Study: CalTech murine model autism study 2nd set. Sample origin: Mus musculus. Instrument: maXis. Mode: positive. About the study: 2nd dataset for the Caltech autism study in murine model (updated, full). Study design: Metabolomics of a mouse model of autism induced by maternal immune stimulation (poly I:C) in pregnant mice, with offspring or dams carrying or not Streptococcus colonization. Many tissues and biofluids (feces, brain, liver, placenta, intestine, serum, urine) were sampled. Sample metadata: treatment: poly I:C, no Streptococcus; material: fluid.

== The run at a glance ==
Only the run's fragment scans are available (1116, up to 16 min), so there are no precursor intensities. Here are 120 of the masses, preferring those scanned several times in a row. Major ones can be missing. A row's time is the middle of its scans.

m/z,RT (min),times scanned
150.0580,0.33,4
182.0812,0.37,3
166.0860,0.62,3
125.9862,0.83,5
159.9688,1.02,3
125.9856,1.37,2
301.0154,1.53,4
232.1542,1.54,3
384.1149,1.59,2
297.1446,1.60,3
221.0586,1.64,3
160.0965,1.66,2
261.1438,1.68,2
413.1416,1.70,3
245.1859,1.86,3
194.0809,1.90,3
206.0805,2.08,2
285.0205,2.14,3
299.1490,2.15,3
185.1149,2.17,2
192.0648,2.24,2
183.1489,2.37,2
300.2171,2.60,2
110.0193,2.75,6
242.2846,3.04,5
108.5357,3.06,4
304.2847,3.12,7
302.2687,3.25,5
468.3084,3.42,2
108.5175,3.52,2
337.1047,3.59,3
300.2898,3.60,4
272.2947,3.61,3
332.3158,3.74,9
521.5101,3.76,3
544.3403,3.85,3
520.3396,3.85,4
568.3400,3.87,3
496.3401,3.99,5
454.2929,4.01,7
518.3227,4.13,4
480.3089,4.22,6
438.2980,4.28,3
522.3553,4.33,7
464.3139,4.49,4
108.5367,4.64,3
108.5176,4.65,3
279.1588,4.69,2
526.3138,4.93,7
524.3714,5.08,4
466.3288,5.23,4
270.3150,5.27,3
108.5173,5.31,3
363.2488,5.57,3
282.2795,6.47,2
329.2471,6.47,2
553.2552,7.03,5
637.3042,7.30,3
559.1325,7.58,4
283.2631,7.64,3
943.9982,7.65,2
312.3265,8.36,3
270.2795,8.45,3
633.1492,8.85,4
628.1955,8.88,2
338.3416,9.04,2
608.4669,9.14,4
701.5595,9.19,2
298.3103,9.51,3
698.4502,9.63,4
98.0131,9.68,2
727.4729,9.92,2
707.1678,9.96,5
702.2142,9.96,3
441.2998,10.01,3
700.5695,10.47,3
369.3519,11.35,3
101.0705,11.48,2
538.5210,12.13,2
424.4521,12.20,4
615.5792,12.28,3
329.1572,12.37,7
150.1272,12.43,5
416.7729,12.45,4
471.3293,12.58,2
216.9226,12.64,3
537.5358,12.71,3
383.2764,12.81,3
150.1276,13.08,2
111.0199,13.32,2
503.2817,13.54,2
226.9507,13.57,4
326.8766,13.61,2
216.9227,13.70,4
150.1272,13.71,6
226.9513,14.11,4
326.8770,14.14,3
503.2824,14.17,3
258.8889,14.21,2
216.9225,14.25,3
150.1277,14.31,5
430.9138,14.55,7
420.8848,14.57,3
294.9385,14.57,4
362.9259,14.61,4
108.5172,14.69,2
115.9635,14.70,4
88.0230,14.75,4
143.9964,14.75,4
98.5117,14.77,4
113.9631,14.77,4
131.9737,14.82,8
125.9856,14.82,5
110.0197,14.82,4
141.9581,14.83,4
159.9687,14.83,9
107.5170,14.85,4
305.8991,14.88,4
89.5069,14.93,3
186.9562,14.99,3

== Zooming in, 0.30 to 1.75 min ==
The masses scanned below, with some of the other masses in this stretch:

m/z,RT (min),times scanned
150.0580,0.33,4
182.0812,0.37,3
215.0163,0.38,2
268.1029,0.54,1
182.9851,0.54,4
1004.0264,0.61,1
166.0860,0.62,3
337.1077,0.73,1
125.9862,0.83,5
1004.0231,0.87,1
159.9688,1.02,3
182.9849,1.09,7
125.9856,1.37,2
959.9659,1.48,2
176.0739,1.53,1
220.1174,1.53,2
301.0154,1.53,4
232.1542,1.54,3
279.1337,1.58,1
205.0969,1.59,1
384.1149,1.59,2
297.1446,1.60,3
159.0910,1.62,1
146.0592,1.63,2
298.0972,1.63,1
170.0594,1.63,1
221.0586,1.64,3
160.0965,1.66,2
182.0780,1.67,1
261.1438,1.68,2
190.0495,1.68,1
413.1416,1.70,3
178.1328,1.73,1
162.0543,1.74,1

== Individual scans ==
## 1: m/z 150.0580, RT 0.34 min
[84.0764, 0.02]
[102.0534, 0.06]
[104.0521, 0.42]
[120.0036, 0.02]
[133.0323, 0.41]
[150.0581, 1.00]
[M+H]+ of C5H11NO2S, probably Methionine, CSCCC(N)C(=O)O. Likely class: Carboxylic acids and derivatives. This scan alone may not settle the call.
Structure candidates for C5H11NO2S [M+H]+, most likely first: Methionine, CSCCC(N)C(=O)O: 78% | none of these: 22%
Peak assignments: 150.0581 precursor | 133.0323 C5H9O2S+ (loss of NH3) | 104.0521 C4H10NS+ (loss of CH2O2)

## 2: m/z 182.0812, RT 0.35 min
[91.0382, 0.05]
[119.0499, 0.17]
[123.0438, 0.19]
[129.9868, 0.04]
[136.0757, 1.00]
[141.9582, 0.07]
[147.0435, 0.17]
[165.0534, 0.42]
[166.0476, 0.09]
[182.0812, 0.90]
C9H11NO3, seen as [M+H]+; assigned to Tyrosine, NC(Cc1ccc(O)cc1)C(=O)O. Likely class: Carboxylic acids and derivatives. This scan alone may not settle the call.
Structure candidates for C9H11NO3 [M+H]+, most likely first: Tyrosine, NC(Cc1ccc(O)cc1)C(=O)O: 91% | none of these: 9%
Peak assignments: 182.0812 precursor | 147.0435 C9H7O2+ (loss of H2O + NH3) | 136.0757 C8H10NO+ tyrosine immonium | 123.0438 C7H7O2+ (loss of C2H5NO) | 119.0499 C8H7O+ (loss of CH5NO2) | 91.0382 C3H7O3+ (loss of C6H5N)

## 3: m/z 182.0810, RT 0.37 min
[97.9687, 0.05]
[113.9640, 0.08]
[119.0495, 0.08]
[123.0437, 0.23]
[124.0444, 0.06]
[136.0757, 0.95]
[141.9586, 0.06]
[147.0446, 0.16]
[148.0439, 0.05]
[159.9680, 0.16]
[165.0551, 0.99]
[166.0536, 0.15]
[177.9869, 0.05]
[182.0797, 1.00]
Neutral losses: NH3 to 165.0551, H2O + NH3 to 147.0446, CH2O2 to 136.0757. Candidate ion formulas, none certain: C9H12NO3+ 0.89. If right, neutral C9H11NO3, [M+H]+. Under C9H12NO3+: fragment formulas: 165.0551 C9H9O3+, 147.0446 C9H7O2+, 136.0757 C8H10NO+, 123.0437 C7H7O2+, 119.0495 C8H7O+. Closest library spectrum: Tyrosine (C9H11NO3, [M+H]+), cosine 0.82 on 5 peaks; too weak to name it.

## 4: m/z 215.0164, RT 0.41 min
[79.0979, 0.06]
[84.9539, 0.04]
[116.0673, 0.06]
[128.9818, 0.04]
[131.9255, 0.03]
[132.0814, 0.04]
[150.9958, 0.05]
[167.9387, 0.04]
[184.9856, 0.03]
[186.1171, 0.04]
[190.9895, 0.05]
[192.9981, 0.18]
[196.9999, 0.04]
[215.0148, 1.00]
The ion is C6H8NaO7+. Another ion of the same compound would help confirm this.

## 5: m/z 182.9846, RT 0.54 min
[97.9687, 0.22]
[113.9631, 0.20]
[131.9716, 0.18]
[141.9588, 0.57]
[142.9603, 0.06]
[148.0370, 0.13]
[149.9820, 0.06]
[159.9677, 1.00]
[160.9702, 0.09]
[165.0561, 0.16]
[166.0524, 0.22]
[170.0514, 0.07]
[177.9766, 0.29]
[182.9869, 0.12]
Likely inorganic or metal-containing ion.

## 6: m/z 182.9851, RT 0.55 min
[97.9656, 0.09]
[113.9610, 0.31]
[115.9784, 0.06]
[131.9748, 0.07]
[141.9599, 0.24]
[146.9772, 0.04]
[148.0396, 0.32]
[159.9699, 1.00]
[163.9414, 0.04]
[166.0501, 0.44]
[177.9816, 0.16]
Likely inorganic or metal-containing ion.

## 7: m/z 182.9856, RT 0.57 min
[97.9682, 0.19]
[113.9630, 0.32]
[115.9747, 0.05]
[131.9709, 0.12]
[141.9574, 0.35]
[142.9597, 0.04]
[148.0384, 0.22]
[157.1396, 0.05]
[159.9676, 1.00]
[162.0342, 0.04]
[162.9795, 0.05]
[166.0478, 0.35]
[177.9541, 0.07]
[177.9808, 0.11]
Likely inorganic or metal-containing ion.

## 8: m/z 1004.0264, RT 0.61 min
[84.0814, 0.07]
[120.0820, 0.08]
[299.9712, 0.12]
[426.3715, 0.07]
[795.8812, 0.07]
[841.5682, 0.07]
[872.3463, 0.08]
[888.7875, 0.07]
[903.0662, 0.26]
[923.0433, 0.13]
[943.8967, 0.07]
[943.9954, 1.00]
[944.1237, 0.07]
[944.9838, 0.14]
No confident formula. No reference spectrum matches.

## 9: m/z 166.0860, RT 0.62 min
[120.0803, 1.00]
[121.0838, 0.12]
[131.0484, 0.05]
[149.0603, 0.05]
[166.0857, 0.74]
The ion is C9H12NO2+.
Peak assignments: 166.0857 precursor | 149.0603 C9H9O2+ (loss of NH3) | 131.0484 C9H7O+ (loss of H2O + NH3) | 120.0803 C8H10N+ (loss of CH2O2)

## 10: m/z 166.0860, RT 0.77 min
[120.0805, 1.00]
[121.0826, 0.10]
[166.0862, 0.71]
Tentatively Phenylalanine, NC(Cc1ccccc1)C(=O)O (C9H11NO2, [M+H]+). This scan alone may not settle the call.
Structure candidates for C9H11NO2 [M+H]+, most likely first: Phenylalanine, NC(Cc1ccccc1)C(=O)O: 57% | none of these: 43%
Peak assignments: 166.0862 precursor | 120.0805 C8H10N+ (loss of CH2O2)

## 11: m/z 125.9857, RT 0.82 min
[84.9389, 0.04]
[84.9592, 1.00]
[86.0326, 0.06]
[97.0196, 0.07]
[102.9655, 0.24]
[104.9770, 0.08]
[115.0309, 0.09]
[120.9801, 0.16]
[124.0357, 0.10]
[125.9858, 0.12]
Likely calcium adduct ion: CaC3H4NO2+.

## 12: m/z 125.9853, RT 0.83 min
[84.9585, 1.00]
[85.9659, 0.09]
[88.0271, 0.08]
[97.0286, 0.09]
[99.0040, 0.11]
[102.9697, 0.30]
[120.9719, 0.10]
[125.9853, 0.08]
Likely calcium adduct ion: CaC3H4NO2+. This scan alone may not settle the call.

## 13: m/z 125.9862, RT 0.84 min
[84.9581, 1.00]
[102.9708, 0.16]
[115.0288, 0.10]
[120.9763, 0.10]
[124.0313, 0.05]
Likely inorganic or metal-containing ion.

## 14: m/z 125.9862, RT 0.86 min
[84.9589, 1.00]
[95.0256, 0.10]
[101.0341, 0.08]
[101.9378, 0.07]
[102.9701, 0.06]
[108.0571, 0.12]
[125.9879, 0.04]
Likely calcium adduct ion: CaC3H4NO2+. This scan alone may not settle the call.

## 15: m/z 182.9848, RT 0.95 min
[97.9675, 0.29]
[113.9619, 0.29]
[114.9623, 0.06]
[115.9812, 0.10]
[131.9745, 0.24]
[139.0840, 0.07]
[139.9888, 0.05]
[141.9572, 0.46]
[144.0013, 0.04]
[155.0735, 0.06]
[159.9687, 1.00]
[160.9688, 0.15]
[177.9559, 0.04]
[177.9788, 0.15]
Likely inorganic or metal-containing ion.

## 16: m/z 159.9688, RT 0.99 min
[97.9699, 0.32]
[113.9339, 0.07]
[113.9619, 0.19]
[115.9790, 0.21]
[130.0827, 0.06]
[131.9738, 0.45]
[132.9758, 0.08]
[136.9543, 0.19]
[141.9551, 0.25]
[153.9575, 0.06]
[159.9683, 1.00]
Likely inorganic or metal-containing ion.

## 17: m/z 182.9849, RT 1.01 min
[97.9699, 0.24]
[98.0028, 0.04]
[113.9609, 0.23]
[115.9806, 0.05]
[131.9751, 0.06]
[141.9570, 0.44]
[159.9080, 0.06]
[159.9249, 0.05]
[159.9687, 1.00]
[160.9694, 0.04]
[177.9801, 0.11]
Likely inorganic or metal-containing ion.

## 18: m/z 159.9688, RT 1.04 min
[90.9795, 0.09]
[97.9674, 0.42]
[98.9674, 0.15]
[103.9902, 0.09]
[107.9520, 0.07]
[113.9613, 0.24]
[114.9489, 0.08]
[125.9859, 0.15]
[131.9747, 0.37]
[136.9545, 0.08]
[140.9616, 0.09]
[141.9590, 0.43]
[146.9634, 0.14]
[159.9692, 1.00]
Tentative composition C4H2NO4S+. This spectrum alone may not be enough to confirm it.

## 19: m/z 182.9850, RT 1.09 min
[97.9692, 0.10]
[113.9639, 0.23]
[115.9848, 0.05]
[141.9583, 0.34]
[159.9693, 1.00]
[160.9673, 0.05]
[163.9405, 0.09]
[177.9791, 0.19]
Likely inorganic or metal-containing ion.

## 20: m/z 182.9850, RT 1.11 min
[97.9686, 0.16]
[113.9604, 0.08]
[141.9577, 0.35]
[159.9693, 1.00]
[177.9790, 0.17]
Likely inorganic or metal-containing ion.

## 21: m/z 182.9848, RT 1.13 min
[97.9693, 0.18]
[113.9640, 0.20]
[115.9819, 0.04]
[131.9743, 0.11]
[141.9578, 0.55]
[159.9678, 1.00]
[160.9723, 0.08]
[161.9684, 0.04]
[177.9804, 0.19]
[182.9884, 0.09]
Likely inorganic or metal-containing ion.

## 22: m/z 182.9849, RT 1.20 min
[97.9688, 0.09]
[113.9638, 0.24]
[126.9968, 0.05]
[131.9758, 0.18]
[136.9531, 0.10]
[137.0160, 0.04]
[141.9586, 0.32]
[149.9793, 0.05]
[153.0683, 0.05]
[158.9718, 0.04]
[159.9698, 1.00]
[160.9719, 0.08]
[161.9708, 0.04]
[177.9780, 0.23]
Likely inorganic or metal-containing ion.

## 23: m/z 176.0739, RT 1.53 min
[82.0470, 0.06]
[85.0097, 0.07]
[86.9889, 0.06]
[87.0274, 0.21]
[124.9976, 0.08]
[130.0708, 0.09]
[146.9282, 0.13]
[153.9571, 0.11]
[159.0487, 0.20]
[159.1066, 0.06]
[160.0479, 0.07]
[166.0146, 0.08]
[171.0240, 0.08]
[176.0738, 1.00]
Tentative composition C7H14NO2S+.

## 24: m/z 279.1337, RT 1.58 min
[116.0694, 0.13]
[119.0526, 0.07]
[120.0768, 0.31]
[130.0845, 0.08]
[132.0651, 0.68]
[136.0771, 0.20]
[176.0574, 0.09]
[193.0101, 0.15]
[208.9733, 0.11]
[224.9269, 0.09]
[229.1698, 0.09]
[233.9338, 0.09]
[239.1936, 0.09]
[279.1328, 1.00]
Tentatively NC(Cc1ccccc1)C(=O)N1CC(O)CC1C(=O)O or a related isomer (C14H18N2O4, [M+H]+).

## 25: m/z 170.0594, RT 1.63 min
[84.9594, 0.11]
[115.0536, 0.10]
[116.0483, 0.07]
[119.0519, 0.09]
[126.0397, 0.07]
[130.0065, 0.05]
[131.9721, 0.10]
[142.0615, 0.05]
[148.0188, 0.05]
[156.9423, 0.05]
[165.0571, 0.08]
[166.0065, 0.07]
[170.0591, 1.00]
Tentative composition C11H8NO+. This scan alone may not settle the call.

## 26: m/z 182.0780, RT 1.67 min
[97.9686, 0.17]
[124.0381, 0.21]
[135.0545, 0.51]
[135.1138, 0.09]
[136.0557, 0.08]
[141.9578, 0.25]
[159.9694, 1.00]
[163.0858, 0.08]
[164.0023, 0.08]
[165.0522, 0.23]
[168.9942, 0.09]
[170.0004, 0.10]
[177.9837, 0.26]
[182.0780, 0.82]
Tentative composition C7H13NNaO3+. Another ion of the same compound would help confirm this. Much of the strong signal is not assigned to this ion.

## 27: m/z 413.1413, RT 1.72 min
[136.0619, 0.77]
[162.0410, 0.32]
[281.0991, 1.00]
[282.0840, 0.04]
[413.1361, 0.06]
Tentatively N6-Threonylcarbamoyladenosine, CC(O)C(NC(=O)Nc1ncnc2c1ncn2C1OC(CO)C(O)C1O)C(=O)O (C15H20N6O8, [M+H]+). Likely class: Purine nucleosides.
Structure candidates for C15H20N6O8 [M+H]+, most likely first: N6-Threonylcarbamoyladenosine, CC(O)C(NC(=O)Nc1ncnc2c1ncn2C1OC(CO)C(O)C1O)C(=O)O: 63% | none of these: 37%
Peak assignments: 282.0840 C10H12N5O5+ (loss of C5H9NO3)

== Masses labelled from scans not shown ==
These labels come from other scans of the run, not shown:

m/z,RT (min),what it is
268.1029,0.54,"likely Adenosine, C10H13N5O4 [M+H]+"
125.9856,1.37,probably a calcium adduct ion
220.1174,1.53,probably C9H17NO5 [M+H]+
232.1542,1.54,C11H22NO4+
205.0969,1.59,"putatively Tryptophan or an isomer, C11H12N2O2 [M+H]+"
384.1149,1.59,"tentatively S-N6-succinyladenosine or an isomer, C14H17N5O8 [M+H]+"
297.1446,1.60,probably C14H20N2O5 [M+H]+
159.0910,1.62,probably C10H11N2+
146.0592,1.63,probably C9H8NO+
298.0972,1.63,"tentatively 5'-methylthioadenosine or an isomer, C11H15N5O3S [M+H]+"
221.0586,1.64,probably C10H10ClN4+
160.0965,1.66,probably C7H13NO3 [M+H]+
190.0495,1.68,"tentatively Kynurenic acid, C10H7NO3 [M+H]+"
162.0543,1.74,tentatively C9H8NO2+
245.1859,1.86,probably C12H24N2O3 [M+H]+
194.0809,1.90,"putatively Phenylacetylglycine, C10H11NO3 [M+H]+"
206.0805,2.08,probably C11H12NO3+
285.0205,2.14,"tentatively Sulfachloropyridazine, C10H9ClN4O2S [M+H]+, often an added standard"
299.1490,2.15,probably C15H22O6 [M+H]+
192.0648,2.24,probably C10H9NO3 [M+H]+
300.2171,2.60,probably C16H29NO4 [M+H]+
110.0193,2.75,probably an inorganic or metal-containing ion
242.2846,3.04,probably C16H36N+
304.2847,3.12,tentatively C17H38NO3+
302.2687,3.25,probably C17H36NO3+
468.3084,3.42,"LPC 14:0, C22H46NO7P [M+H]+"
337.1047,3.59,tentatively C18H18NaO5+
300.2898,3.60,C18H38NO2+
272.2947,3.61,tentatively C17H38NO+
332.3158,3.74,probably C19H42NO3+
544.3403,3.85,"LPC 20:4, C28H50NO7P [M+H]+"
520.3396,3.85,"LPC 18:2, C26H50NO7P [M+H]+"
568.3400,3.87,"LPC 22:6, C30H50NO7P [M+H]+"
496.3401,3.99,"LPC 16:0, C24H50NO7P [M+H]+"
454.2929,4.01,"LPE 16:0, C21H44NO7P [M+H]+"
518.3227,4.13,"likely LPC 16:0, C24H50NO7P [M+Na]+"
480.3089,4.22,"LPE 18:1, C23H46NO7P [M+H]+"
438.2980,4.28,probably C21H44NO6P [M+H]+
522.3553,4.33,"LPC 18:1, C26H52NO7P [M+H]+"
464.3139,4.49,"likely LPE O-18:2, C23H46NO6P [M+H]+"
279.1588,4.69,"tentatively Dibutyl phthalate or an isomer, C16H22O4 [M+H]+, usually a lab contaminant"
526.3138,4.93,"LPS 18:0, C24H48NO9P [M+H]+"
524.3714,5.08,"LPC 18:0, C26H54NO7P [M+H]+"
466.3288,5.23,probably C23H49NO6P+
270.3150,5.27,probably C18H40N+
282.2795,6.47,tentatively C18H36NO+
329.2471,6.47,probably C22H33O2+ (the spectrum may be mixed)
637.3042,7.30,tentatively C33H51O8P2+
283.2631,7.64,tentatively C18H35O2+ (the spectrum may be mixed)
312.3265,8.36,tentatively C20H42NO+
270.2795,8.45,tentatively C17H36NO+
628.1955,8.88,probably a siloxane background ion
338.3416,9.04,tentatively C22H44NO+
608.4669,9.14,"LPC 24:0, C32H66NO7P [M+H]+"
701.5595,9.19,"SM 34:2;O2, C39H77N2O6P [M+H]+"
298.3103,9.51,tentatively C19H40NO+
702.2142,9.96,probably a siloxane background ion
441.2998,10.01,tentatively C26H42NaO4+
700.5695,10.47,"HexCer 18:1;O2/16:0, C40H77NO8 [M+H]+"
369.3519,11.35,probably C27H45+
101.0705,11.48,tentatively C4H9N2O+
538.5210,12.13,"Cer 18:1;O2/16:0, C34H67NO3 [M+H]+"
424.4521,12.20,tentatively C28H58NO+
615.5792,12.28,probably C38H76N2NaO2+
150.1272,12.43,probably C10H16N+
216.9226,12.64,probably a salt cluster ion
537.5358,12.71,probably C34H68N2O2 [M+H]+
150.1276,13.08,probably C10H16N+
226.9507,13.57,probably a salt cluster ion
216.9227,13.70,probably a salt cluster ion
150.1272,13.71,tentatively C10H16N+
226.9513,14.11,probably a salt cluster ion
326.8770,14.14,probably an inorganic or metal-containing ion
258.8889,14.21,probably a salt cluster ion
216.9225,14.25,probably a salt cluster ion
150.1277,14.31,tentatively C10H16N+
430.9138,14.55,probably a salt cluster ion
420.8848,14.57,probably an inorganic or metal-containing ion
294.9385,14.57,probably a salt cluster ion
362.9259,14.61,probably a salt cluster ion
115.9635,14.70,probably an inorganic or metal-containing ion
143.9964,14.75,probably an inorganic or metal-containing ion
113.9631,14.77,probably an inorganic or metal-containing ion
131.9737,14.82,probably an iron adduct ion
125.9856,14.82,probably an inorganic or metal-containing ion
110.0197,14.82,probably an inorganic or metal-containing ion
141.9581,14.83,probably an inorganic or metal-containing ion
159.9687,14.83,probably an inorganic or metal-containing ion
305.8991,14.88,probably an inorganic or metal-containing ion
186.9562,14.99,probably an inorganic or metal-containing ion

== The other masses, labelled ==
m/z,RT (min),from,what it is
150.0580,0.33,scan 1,"likely Methionine, C5H11NO2S [M+H]+"
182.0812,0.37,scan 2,"likely Tyrosine, C9H11NO3 [M+H]+"
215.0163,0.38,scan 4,probably C6H8NaO7+
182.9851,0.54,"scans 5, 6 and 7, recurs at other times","probably an inorganic or metal-containing ion (perhaps background, or a peak's tail)"
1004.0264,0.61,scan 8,unknown
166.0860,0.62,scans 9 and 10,"tentatively Phenylalanine, C9H11NO2 [M+H]+"
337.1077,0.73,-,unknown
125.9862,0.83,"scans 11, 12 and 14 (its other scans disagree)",probably a calcium adduct ion
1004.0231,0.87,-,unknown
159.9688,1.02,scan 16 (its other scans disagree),probably an inorganic or metal-containing ion
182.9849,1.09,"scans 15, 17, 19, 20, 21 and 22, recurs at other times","probably an inorganic or metal-containing ion (perhaps background, or a peak's tail)"
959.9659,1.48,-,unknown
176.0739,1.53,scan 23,tentatively C7H14NO2S+
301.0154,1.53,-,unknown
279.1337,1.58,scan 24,"tentatively NC(Cc1ccccc1)C(=O)N1CC(O)CC1C(=O)O or an isomer, C14H18N2O4 [M+H]+"
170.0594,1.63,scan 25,tentatively C11H8NO+
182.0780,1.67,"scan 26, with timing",probably [M+Na]+ of the molecule that gives 160.0965 (C7H13NO3)
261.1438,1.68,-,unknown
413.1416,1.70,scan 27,"tentatively N6-Threonylcarbamoyladenosine, C15H20N6O8 [M+H]+"
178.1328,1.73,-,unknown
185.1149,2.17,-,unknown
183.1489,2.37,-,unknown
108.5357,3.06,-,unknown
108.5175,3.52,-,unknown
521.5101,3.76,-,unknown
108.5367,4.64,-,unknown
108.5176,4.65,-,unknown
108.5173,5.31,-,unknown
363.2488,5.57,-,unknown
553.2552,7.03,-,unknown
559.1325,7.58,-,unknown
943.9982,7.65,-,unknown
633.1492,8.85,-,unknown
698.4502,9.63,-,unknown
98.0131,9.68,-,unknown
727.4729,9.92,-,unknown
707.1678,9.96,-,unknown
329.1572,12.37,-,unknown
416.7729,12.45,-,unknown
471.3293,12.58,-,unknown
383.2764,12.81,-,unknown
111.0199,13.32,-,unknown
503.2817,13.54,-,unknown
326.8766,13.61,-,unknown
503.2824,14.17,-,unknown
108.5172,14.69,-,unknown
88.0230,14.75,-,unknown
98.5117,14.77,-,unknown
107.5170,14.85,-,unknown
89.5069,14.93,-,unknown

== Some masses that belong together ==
- At 1.66 min, 2 masses probably come from one molecule, C7H13NO3: 160.0965 [M+H]+ and 182.0780 [M+Na]+.